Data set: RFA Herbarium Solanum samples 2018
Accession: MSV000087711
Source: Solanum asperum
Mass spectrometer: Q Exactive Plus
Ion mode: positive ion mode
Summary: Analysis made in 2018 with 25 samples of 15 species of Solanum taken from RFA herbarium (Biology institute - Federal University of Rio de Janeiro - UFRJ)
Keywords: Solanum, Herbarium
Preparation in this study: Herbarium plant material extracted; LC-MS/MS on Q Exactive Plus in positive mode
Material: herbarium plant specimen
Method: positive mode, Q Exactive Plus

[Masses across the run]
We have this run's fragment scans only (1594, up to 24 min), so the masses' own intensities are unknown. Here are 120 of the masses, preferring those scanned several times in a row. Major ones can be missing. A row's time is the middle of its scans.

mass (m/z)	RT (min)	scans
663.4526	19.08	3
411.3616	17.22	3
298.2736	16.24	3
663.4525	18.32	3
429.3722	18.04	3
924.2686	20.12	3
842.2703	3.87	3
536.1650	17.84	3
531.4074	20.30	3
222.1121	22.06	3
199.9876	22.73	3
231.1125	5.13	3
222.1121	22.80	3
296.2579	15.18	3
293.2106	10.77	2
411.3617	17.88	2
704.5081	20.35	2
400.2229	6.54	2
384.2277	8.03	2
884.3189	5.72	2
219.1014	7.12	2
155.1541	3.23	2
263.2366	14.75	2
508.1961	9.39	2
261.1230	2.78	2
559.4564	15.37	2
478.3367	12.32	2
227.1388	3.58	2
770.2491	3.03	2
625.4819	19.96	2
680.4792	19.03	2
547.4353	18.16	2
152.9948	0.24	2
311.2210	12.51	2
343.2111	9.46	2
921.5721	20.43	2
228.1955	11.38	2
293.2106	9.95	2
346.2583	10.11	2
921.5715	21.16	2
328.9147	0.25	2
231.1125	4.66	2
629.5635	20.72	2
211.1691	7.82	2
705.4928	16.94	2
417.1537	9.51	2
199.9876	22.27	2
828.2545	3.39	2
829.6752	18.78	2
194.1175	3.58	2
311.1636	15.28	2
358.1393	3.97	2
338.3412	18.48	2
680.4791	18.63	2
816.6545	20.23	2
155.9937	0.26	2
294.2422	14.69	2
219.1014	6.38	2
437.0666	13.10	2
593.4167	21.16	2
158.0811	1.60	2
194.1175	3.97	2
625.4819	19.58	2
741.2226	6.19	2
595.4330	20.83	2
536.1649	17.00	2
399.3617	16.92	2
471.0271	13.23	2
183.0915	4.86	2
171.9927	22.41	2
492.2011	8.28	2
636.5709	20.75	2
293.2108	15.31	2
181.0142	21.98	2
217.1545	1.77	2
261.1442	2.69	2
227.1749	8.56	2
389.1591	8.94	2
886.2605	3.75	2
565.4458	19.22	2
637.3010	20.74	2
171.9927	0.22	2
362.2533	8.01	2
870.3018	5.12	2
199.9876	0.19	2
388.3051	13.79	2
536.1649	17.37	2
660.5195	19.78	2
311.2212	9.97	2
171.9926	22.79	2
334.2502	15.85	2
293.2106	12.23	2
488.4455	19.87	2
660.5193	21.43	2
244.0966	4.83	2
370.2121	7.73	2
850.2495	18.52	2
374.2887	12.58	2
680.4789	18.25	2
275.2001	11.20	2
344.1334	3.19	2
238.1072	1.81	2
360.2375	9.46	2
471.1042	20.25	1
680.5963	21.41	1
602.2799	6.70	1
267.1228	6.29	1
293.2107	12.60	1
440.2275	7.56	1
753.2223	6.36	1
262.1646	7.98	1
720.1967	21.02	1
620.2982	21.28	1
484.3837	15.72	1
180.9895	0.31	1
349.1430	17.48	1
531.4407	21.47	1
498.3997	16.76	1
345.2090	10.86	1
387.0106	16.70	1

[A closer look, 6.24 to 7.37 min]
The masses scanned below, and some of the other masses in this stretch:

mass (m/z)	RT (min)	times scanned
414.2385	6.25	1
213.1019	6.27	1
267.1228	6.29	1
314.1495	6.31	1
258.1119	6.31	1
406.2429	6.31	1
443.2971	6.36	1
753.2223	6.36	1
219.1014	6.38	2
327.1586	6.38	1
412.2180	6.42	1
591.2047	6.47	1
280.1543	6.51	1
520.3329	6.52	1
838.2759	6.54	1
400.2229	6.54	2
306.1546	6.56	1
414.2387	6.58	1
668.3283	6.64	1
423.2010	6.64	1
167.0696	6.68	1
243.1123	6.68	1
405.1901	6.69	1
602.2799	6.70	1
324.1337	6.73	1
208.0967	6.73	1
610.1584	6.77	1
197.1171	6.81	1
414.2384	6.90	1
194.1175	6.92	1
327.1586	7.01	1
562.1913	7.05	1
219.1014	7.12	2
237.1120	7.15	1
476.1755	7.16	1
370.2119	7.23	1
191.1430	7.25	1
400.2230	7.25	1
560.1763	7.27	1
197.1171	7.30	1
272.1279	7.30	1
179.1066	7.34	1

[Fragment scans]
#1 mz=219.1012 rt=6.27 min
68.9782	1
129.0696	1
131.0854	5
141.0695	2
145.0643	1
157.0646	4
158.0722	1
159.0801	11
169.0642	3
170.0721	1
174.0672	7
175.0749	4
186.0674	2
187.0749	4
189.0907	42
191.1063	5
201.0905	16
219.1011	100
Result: Composition C13H15O3+; not identified further.
Peak assignments:
- 131.0854 C10H11+ (C3H4O3 lost)
- 141.0695 C11H9+ (C2H6O3 lost)
- 157.0646 C11H9O+ (C2H6O2 lost)
- 159.0801 C11H11O+ (C2H4O2 lost)
- 169.0642 C12H9O+
- 174.0672 C11H10O2+•
- 175.0749 C11H11O2+ (C2H4O lost)
- 187.0749 C12H11O2+ (CH4O lost)
- 189.0907 C12H13O2+ (CH2O lost)
- 191.1063 C12H15O2+ (CO lost)
- 201.0905 C13H13O2+ (H2O lost)
- 219.1011 C13H15O3+ precursor

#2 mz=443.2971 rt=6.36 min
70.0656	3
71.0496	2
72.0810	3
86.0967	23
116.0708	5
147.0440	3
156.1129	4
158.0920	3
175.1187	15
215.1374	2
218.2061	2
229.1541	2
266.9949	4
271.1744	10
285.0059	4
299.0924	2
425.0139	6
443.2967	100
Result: C20H39N6O5+; most likely C20H38N6O5 as [M+H]+. No structure assigned.
Peak assignments:
- 70.0656 C4H8N+
- 71.0496 C4H7O+
- 72.0810 C4H10N+
- 86.0967 C5H12N+
- 116.0708 C5H10NO2+
- 147.0440 C9H7O2+
- 156.1129 C7H14N3O+
- 158.0920 C6H12N3O2+
- 175.1187 C6H15N4O2+
- 229.1541 C11H21N2O3+
- 443.2967 C20H39N6O5+ precursor
Chance of each structure for C20H38N6O5 [M+H]+:
- Leupeptin acid, CC(=O)NC(CC(C)C)C(=O)NC(CC(C)C)C(=O)NC(CCCN=C(N)N)C(=O)O (0.10)
- not listed (0.90)

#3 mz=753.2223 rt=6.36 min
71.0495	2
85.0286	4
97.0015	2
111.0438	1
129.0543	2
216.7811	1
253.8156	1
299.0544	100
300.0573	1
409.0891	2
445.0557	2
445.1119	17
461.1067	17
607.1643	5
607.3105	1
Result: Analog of Kaempferol-3-Glucoside-2''-Rhamnoside-7-Rhamnoside (CC1OC(Oc2cc(O)c3c(=O)c(OC4OC(CO)C(O)C(O)C4OC4OC(C)C(O)C(O)C4O)c(-c4ccc(O)cc4)oc3c2)C(O)C(O)C1O); mass difference +12.0000, +C. So [M+H]+ of C34H40O19. Treat the relationship as a lead only.
Peak assignments:
- 71.0495 C4H7O+
- 85.0286 C4H5O2+
- 129.0543 C6H9O3+
- 299.0544 C16H11O6+
- 445.1119 C22H21O10+
- 607.1643 C28H31O15+

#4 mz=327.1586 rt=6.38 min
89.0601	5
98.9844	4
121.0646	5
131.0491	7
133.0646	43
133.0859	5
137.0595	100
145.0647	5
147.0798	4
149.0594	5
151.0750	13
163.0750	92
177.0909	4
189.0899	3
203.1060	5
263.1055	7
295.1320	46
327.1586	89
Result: Composition C20H23O4+; not identified further.
Peak assignments:
- 121.0646 C8H9O+
- 131.0491 C9H7O+
- 133.0646 C9H9O+
- 137.0595 C8H9O2+
- 145.0647 C10H9O+
- 149.0594 C9H9O2+
- 151.0750 C9H11O2+
- 163.0750 C10H11O2+
- 177.0909 C11H13O2+
- 203.1060 C13H15O2+
- 263.1055 C18H15O2+
- 295.1320 C19H19O3+ (CH4O lost)
- 327.1586 C20H23O4+ precursor

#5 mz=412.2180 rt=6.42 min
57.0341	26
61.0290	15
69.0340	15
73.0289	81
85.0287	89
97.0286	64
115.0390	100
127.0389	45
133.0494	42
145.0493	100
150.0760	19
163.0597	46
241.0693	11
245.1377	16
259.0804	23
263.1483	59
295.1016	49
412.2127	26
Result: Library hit: 3-Hexenylvicianoside; C17H30O10; [M+NH4]+; CCC=CCCOC1OC(COC2OCC(O)C(O)C2O)C(O)C(O)C1O. No standard was run, so an isomer is possible.
Peak assignments:
- 57.0341 C3H5O+
- 61.0290 C2H5O2+
- 69.0340 C4H5O+
- 73.0289 C3H5O2+
- 85.0287 C4H5O2+
- 97.0286 C5H5O2+
- 115.0390 C5H7O3+
- 127.0389 C6H7O3+
- 133.0494 C5H9O4+
- 145.0493 C6H9O4+
- 150.0760 C5H12NO4+
- 163.0597 C6H11O5+
- 245.1377 C12H21O5+
- 263.1483 C12H23O6+
- 295.1016 C11H19O9+
- 412.2127 C17H34NO10+ precursor

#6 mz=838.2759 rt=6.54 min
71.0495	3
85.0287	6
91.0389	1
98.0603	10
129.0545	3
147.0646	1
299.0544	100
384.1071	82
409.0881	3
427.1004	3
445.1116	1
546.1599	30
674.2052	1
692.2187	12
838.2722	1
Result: Losses from the precursor: C6H10O4 to 692.2187. Small ions: 98.0603 C5H8NO+, 85.0287 C4H5O2+.

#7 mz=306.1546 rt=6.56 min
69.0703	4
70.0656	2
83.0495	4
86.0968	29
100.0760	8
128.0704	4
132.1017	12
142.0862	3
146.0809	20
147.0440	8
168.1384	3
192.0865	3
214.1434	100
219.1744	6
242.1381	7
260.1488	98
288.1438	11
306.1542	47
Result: C13H24NO7+; most likely C13H23NO7 as [M+H]+. No structure assigned.
Peak assignments:
- 69.0703 C5H9+
- 86.0968 C5H12N+
- 100.0760 C5H10NO+
- 128.0704 C6H10NO2+
- 132.1017 C6H14NO2+
- 146.0809 C6H12NO3+
- 147.0440 C9H7O2+
- 214.1434 C11H20NO3+ (C2H4O4 lost)
- 242.1381 C12H20NO4+ (CH2O2 + H2O lost)
- 260.1488 C12H22NO5+ (CH2O2 lost)
- 288.1438 C13H22NO6+ (H2O lost)
- 306.1542 C13H24NO7+ precursor

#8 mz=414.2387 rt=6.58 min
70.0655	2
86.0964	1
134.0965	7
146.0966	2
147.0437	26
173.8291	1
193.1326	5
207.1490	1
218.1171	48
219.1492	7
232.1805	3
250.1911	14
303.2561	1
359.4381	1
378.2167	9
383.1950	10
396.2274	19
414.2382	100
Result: Composition C23H32N3O4+; not identified further.
Peak assignments:
- 70.0655 C4H8N+
- 134.0965 C9H12N+
- 146.0966 C10H12N+
- 147.0437 C9H7O2+
- 193.1326 C11H17N2O+
- 218.1171 C13H16NO2+
- 219.1492 C13H19N2O+
- 232.1805 C14H22N3+
- 250.1911 C14H24N3O+
- 378.2167 C23H28N3O2+ (2 H2O lost)
- 396.2274 C23H30N3O3+ (H2O lost)
- 414.2382 C23H32N3O4+ precursor

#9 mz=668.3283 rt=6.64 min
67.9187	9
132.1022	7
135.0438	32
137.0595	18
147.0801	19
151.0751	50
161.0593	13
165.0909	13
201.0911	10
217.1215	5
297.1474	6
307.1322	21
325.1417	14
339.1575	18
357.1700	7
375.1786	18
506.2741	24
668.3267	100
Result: Small ions: 165.0909 C10H13O2+, 137.0595 C8H9O2+, 132.1022 C6H14NO2+.

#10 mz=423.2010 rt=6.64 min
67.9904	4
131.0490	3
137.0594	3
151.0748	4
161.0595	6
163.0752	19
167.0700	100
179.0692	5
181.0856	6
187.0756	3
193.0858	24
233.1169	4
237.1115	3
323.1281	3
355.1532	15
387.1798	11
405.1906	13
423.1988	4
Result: Composition C22H31O8+; not identified further.
Peak assignments:
- 161.0595 C10H9O2+
- 163.0752 C10H11O2+
- 167.0700 C9H11O3+
- 179.0692 C10H11O3+
- 181.0856 C10H13O3+
- 193.0858 C11H13O3+
- 355.1532 C21H23O5+
- 387.1798 C22H27O6+ (2 H2O lost)
- 405.1906 C22H29O7+ (H2O lost)
- 423.1988 C22H31O8+ precursor

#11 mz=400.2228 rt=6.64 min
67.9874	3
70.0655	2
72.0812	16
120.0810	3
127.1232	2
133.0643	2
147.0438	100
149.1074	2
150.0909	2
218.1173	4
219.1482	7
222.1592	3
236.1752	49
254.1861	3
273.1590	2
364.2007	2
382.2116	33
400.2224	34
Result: Composition C22H30N3O4+; not identified further.
Peak assignments:
- 72.0812 C4H10N+
- 147.0438 C9H7O2+
- 218.1173 C13H16NO2+
- 219.1482 C13H19N2O+
- 236.1752 C13H22N3O+
- 382.2116 C22H28N3O3+ (H2O lost)
- 400.2224 C22H30N3O4+ precursor

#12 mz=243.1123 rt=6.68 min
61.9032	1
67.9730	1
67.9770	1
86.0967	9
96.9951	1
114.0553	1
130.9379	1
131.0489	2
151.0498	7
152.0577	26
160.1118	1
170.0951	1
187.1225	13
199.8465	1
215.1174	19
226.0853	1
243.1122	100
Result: Composition C14H15N2O2+; not identified further.
Peak assignments:
- 131.0489 C9H7O+
- 151.0498 C7H7N2O2+ (C7H8 lost)
- 152.0577 C7H8N2O2+•
- 160.1118 C11H14N+ (C3HNO2 lost)
- 187.1225 C12H15N2+ (C2O2 lost)
- 215.1174 C13H15N2O+ (CO lost)
- 243.1122 C14H15N2O2+ precursor

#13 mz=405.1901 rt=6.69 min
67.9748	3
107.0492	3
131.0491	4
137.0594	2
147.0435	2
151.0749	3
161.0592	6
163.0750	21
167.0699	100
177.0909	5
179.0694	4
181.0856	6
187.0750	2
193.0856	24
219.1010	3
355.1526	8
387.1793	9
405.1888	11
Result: Composition C22H29O7+; not identified further.
Peak assignments:
- 131.0491 C9H7O+
- 161.0592 C10H9O2+
- 163.0750 C10H11O2+
- 167.0699 C9H11O3+
- 177.0909 C11H13O2+
- 179.0694 C10H11O3+
- 181.0856 C10H13O3+
- 193.0856 C11H13O3+
- 355.1526 C21H23O5+
- 387.1793 C22H27O6+ (H2O lost)
- 405.1888 C22H29O7+ precursor

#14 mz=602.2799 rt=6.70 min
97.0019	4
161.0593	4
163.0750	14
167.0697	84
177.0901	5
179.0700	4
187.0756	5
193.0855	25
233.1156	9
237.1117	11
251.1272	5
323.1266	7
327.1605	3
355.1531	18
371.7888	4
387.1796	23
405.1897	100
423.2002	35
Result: Tentatively COc1cc(CC(CO)C(COC2OC(CO)C(O)C(O)C2O)Cc2cc(OC)c(O)c(OC)c2)cc(OC)c1O or a related isomer (C28H40O13, [M+NH4]+).
Peak assignments:
- 161.0593 C10H9O2+
- 163.0750 C10H11O2+
- 167.0697 C9H11O3+
- 177.0901 C11H13O2+
- 187.0756 C12H11O2+
- 193.0855 C11H13O3+
- 237.1117 C13H17O4+
- 251.1272 C14H19O4+
- 323.1266 C20H19O4+
- 405.1897 C22H29O7+
- 423.2002 C22H31O8+
Chance of each structure for C28H40O13 [M+NH4]+:
- COc1cc(CC(CO)C(COC2OC(CO)C(O)C(O)C2O)Cc2cc(OC)c(O)c(OC)c2)cc(OC)c1O (0.23)
- COCC(Cc1cc(OC)c(O)c(OC)c1)C(COC1OC(CO)C(O)C(O)C1O)Cc1cc(O)c(O)c(OC)c1 (0.04)
- COc1cc(CC(CO)C(CO)Cc2cc(OC)c(OC3OC(CO)C(O)C(O)C3O)c(OC)c2)cc(OC)c1O (0.03)
- not listed (0.70)

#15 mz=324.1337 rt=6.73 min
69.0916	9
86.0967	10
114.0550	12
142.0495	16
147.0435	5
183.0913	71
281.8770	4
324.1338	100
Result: C18H18N3O3+; most likely C18H17N3O3 as [M+H]+. No structure assigned.
Peak assignments:
- 114.0550 C5H8NO2+
- 142.0495 C6H8NO3+
- 147.0435 C9H7O2+
- 183.0913 C12H11N2+
- 324.1338 C18H18N3O3+ precursor
Chance of each structure for C18H17N3O3 [M+H]+:
- COc1ccc(C(=O)NCCc2nccc(-c3ccccc3)n2)o1 (0.10)
- CC(=O)N1CC(=Cc2cnc3ccccc3c2)NC(C(=O)C=O)C1 (0.03)
- not listed (0.87)

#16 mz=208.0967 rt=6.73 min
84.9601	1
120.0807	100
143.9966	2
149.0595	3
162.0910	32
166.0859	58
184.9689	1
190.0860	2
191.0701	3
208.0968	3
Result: Best structure, with high confidence: N-acetylphenylalanine, CC(=O)NC(Cc1ccccc1)C(=O)O (C11H13NO3, [M+H]+). Likely class: Carboxylic acids and derivatives.
Peak assignments:
- 120.0807 C8H10N+ phenylalanine immonium
- 162.0910 C10H12NO+ (CH2O2 lost)
- 166.0859 C9H12NO2+ (C2H2O lost)
- 208.0968 C11H14NO3+ precursor
Chance of each structure for C11H13NO3 [M+H]+:
- N-acetylphenylalanine, CC(=O)NC(Cc1ccccc1)C(=O)O (0.92)
- not listed (0.08)

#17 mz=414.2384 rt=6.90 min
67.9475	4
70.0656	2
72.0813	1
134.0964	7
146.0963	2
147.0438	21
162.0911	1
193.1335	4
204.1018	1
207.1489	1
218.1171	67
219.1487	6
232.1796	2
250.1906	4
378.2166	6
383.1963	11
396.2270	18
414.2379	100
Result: Composition C23H32N3O4+; not identified further.
Peak assignments:
- 134.0964 C9H12N+
- 147.0438 C9H7O2+
- 193.1335 C11H17N2O+
- 218.1171 C13H16NO2+
- 219.1487 C13H19N2O+
- 250.1906 C14H24N3O+
- 378.2166 C23H28N3O2+ (2 H2O lost)
- 383.1963 C22H27N2O4+ (CH5N lost)
- 396.2270 C23H30N3O3+ (H2O lost)
- 414.2379 C23H32N3O4+ precursor

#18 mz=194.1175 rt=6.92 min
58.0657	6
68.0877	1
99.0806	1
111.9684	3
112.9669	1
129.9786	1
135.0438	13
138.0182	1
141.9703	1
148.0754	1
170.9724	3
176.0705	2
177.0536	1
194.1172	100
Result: Ion formula probably C11H16NO2+. The call may need more than this one scan.
Peak assignments:
- 58.0657 C3H8N+
- 99.0806 C6H11O+ (C5H5NO lost)
- 135.0438 C8H7O2+ (C3H9N lost)
- 148.0754 C9H10NO+ (C2H6O lost)
- 194.1172 C11H16NO2+ precursor
Chance of each structure for C11H16NO2 [M]+:
- (4-carboxyphenyl)methyl-trimethylazanium, C[N+](C)(C)Cc1ccc(C(=O)O)cc1 (0.41)
- (3-carboxyphenyl)methyl-trimethylazanium, C[N+](C)(C)Cc1cccc(C(=O)O)c1 (0.04)
- not listed (0.55)

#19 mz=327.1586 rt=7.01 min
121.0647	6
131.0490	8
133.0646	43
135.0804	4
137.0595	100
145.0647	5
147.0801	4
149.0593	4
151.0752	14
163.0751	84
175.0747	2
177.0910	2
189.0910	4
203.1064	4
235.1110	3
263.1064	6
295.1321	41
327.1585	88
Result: Composition C20H23O4+; not identified further.
Peak assignments:
- 121.0647 C8H9O+
- 131.0490 C9H7O+
- 133.0646 C9H9O+
- 137.0595 C8H9O2+
- 145.0647 C10H9O+
- 147.0801 C10H11O+
- 151.0752 C9H11O2+
- 163.0751 C10H11O2+
- 263.1064 C18H15O2+
- 295.1321 C19H19O3+ (CH4O lost)
- 327.1585 C20H23O4+ precursor

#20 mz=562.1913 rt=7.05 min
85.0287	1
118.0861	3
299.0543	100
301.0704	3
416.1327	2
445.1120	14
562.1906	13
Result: Formula only (level 4): ion C27H32NO12+; adduct uncertain.
Peak assignments:
- 299.0543 C16H11O6+
- 445.1120 C22H21O10+
- 562.1906 C27H32NO12+ precursor

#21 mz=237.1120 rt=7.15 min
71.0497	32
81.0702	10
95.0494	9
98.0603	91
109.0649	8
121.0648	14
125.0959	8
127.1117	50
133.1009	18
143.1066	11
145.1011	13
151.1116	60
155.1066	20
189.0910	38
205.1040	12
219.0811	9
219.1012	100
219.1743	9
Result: C13H17O4+; most likely C13H16O4 as [M+H]+. No structure assigned.
Peak assignments:
- 71.0497 C4H7O+
- 81.0702 C6H9+
- 95.0494 C6H7O+
- 109.0649 C7H9O+
- 121.0648 C8H9O+
- 125.0959 C8H13O+
- 133.1009 C10H13+
- 145.1011 C11H13+ (C2H4O4 lost)
- 151.1116 C10H15O+ (C3H2O3 lost)
- 155.1066 C9H15O2+ (C4H2O2 lost)
- 189.0910 C12H13O2+ (CH4O2 lost)
- 219.1012 C13H15O3+ (H2O lost)

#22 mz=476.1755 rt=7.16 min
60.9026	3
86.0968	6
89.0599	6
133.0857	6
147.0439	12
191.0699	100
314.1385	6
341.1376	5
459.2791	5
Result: Ion formula probably C20H30NO12+.
Peak assignments:
- 89.0599 C4H9O2+
- 133.0857 C6H13O3+
- 147.0439 C9H7O2+
- 191.0699 C11H11O3+
- 314.1385 C18H20NO4+

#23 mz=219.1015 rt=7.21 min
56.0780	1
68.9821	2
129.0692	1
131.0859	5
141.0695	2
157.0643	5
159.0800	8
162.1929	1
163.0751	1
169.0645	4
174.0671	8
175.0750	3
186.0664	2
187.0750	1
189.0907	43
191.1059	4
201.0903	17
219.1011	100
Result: Elutes with scan 21, and together they fit one molecule, C13H16O4, as [M+H]+ there and [M+H-H2O]+ here. So this ion is probably C13H15O3+.
Peak assignments:
- 131.0859 C10H11+ (C3H4O3 lost)
- 157.0643 C11H9O+ (C2H6O2 lost)
- 159.0800 C11H11O+ (C2H4O2 lost)
- 169.0645 C12H9O+
- 174.0671 C11H10O2+•
- 175.0750 C11H11O2+ (C2H4O lost)
- 189.0907 C12H13O2+ (CH2O lost)
- 191.1059 C12H15O2+ (CO lost)
- 201.0903 C13H13O2+ (H2O lost)
- 219.1011 C13H15O3+ precursor

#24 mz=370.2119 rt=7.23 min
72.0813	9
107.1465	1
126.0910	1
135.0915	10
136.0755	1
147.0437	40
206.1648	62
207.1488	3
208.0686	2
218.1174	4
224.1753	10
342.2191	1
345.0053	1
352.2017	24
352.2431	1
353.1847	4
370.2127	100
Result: C21H28N3O3+; most likely C21H27N3O3 as [M+H]+. No structure assigned.
Peak assignments:
- 72.0813 C4H10N+
- 135.0915 C8H11N2+
- 147.0437 C9H7O2+
- 206.1648 C12H20N3+
- 207.1488 C12H19N2O+
- 218.1174 C13H16NO2+
- 224.1753 C12H22N3O+
- 352.2017 C21H26N3O2+ (H2O lost)
- 353.1847 C21H25N2O3+ (NH3 lost)
- 370.2127 C21H28N3O3+ precursor

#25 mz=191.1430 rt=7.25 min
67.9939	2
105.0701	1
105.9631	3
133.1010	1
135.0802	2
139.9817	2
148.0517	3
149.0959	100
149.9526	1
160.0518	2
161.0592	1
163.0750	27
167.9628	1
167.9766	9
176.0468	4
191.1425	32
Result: Ion formula probably C13H19O+.
Peak assignments:
- 149.0959 C10H13O+ (C3H6 lost)
- 191.1425 C13H19O+ precursor

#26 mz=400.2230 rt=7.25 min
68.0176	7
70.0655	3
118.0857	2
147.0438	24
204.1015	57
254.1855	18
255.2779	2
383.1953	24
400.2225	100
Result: Ion formula probably C22H30N3O4+.
Peak assignments:
- 70.0655 C4H8N+
- 147.0438 C9H7O2+
- 204.1015 C12H14NO2+
- 254.1855 C13H24N3O2+
- 383.1953 C22H27N2O4+ (NH3 lost)
- 400.2225 C22H30N3O4+ precursor

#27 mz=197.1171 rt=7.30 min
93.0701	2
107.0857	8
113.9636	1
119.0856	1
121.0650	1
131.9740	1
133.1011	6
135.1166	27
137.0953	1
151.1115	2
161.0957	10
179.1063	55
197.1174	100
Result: Loliolide, C11H16O3, [M+H]+, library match (level 2). SMILES C1(=O)C=C2C(C)(C)CC(O)CC2(C)O1.
Peak assignments:
- 93.0701 C7H9+
- 107.0857 C8H11+ (C3H6O3 lost)
- 119.0856 C9H11+ (C2H6O3 lost)
- 121.0650 C8H9O+ (C3H8O2 lost)
- 133.1011 C10H13+ (CH2O2 + H2O lost)
- 135.1166 C10H15+ (CH2O3 lost)
- 137.0953 C9H13O+ (C2H4O2 lost)
- 151.1115 C10H15O+ (CH2O2 lost)
- 161.0957 C11H13O+ (2 H2O lost)
- 179.1063 C11H15O2+ (H2O lost)
- 197.1174 C11H17O3+ precursor

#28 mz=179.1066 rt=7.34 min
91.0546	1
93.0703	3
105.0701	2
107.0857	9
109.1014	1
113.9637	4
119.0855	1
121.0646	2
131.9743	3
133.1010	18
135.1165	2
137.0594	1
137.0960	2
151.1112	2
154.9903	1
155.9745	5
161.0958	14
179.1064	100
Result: Elutes with scan 27, and the two masses fit one molecule, C11H16O3, as [M+H]+ there and [M+H-H2O]+ here. The ion is then C11H15O2+.
Peak assignments:
- 91.0546 C7H7+ (C4H8O2 lost)
- 93.0703 C7H9+ (C4H6O2 lost)
- 105.0701 C8H9+ (C3H6O2 lost)
- 107.0857 C8H11+ (C3H4O2 lost)
- 109.1014 C8H13+ (C3H2O2 lost)
- 119.0855 C9H11+ (C2H4O2 lost)
- 121.0646 C8H9O+ (C3H6O lost)
- 133.1010 C10H13+ (CH2O2 lost)
- 135.1165 C10H15+ (CO2 lost)
- 137.0594 C8H9O2+ (C3H6 lost)
- 137.0960 C9H13O+ (C2H2O lost)
- 151.1112 C10H15O+ (CO lost)
- 161.0958 C11H13O+ (H2O lost)
- 179.1064 C11H15O2+ precursor

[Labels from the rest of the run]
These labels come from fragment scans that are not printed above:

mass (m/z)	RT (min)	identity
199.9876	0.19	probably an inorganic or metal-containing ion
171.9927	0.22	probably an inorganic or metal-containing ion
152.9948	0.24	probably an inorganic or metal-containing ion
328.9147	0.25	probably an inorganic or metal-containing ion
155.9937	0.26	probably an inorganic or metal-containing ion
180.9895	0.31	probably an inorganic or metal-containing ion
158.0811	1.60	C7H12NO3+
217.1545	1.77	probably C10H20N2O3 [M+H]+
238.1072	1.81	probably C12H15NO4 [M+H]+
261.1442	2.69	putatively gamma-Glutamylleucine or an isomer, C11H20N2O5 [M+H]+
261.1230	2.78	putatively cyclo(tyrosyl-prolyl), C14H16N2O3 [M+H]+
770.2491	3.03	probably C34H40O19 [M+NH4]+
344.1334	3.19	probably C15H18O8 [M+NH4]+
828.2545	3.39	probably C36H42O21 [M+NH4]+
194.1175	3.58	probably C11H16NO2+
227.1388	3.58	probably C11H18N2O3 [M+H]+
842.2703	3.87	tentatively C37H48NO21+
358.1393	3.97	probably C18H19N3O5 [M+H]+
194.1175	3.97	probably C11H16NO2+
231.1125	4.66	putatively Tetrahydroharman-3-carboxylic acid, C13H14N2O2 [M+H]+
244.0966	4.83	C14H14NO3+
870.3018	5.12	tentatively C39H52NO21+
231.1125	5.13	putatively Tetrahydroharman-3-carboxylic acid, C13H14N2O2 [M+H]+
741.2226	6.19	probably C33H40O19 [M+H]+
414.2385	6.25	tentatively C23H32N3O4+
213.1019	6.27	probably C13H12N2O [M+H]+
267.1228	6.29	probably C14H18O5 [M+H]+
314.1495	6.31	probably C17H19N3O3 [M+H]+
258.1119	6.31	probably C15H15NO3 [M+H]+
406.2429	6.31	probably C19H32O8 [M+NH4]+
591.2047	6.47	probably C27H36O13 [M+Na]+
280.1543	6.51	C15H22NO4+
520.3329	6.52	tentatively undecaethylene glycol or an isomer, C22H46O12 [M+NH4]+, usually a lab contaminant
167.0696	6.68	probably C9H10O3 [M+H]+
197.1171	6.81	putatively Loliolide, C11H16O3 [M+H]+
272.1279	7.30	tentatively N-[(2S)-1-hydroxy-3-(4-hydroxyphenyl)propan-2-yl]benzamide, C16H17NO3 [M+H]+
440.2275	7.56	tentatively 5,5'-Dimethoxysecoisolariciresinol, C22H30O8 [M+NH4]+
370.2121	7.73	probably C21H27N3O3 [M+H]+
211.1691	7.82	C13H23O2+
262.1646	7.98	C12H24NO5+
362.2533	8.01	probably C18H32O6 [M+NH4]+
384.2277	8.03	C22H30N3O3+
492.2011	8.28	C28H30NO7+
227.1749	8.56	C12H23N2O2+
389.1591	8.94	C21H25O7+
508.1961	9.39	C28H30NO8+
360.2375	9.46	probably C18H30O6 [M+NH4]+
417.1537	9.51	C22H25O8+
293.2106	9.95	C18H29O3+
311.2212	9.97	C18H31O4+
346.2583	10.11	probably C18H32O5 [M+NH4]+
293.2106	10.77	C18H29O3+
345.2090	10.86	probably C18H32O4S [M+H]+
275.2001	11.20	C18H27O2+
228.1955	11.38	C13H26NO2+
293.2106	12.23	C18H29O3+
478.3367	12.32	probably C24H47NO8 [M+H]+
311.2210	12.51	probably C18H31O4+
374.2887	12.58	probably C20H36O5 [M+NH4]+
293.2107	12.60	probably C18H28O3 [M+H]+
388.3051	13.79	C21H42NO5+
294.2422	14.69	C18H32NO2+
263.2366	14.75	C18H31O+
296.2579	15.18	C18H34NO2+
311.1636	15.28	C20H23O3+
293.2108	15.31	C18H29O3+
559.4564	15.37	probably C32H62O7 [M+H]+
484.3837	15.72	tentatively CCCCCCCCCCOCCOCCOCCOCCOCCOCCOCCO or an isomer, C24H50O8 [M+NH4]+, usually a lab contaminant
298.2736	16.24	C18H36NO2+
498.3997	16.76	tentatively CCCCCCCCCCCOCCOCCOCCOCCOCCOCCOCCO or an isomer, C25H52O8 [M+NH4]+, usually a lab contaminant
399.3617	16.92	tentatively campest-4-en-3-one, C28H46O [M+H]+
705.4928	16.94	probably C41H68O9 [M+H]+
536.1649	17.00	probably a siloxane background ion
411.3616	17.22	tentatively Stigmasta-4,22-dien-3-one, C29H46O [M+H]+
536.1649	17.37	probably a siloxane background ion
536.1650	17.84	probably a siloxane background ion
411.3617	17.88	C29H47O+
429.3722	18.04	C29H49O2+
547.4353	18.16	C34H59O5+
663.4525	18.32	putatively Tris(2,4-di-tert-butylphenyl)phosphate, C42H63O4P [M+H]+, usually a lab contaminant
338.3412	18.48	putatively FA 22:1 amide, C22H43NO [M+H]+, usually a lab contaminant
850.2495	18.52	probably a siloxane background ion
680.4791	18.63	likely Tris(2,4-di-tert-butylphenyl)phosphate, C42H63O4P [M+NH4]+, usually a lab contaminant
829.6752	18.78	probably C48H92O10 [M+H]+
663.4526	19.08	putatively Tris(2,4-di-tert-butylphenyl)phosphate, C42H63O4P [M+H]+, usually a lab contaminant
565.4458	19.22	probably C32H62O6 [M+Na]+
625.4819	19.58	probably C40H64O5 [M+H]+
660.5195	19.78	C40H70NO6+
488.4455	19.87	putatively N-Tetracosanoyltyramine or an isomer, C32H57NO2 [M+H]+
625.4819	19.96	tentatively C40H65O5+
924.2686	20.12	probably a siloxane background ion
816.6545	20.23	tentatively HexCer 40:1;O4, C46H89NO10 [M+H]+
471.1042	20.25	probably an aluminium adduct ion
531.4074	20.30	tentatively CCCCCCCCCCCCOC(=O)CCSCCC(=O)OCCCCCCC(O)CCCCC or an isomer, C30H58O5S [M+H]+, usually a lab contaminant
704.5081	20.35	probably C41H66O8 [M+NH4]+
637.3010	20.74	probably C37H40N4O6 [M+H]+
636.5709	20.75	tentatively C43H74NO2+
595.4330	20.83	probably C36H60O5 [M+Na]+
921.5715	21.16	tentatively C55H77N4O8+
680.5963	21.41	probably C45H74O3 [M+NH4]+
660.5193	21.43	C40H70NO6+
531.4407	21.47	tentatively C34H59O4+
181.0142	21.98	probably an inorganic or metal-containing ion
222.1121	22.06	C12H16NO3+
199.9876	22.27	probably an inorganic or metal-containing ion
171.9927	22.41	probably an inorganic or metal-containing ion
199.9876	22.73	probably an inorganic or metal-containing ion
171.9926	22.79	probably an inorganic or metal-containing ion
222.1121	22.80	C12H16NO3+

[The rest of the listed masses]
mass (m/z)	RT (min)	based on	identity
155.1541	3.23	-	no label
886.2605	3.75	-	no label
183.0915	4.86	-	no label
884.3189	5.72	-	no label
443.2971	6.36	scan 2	probably C20H38N6O5 [M+H]+
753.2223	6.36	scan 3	probably C34H40O19 [M+H]+
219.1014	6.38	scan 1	C13H15O3+
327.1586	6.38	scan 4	C20H23O4+
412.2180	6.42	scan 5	putatively 3-Hexenylvicianoside or an isomer, C17H30O10 [M+NH4]+
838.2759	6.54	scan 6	no label
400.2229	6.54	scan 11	C22H30N3O4+
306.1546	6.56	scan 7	probably C13H23NO7 [M+H]+
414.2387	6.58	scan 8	C23H32N3O4+
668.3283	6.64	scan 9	no label
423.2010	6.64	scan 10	C22H31O8+
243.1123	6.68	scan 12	C14H15N2O2+
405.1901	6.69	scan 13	C22H29O7+
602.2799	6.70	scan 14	tentatively COc1cc(CC(CO)C(COC2OC(CO)C(O)C(O)C2O)Cc2cc(OC)c(O)c(OC)c2)cc(OC)c1O or an isomer, C28H40O13 [M+NH4]+
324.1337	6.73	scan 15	probably C18H17N3O3 [M+H]+
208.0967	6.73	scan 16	N-acetylphenylalanine, C11H13NO3 [M+H]+
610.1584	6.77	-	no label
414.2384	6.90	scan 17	C23H32N3O4+
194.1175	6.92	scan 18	tentatively C11H16NO2+
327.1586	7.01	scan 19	C20H23O4+
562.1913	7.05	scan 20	C27H32NO12+
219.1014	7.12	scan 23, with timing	probably [M+H-H2O]+ of the molecule that gives 237.1120 (C13H16O4)
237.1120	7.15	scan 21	probably C13H16O4 [M+H]+
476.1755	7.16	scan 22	tentatively C20H30NO12+
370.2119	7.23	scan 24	probably C21H27N3O3 [M+H]+
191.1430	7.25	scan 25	tentatively C13H19O+
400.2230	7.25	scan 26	tentatively C22H30N3O4+
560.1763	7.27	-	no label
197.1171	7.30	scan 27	putatively Loliolide, C11H16O3 [M+H]+
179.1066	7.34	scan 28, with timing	probably [M+H-H2O]+ of the molecule that gives 197.1171 (putatively Loliolide)
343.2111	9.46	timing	probably [M+H]+ of the molecule that gives 360.2375 (C18H30O6)
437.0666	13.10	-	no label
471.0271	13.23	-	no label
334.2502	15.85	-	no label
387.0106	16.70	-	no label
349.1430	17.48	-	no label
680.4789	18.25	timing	probably [M+NH4]+ of the molecule that gives 663.4525 (putatively Tris(2,4-di-tert-butylphenyl)phosphate), usually a lab contaminant
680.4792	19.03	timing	probably [M+NH4]+ of the molecule that gives 663.4526 (putatively Tris(2,4-di-tert-butylphenyl)phosphate), usually a lab contaminant
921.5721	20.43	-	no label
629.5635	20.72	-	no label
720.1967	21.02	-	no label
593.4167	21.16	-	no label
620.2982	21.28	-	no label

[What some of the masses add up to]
- At 7.15 min, 2 masses probably come from one molecule, C13H16O4: 237.1120 [M+H]+ and 219.1014 [M+H-H2O]+.
- At 7.30 min, 2 masses probably come from one molecule, putatively Loliolide (C11H16O3): 197.1171 [M+H]+ and 179.1066 [M+H-H2O]+.
- At 9.46 min, 2 masses probably come from one molecule, C18H30O6: 360.2375 [M+NH4]+ and 343.2111 [M+H]+.
- At 18.32 min, 2 masses probably come from one molecule, putatively Tris(2,4-di-tert-butylphenyl)phosphate (C42H63O4P), usually a lab contaminant: 663.4525 [M+H]+ and 680.4789 [M+NH4]+.
- At 19.08 min, 2 masses probably come from one molecule, putatively Tris(2,4-di-tert-butylphenyl)phosphate (C42H63O4P), usually a lab contaminant: 663.4526 [M+H]+ and 680.4792 [M+NH4]+.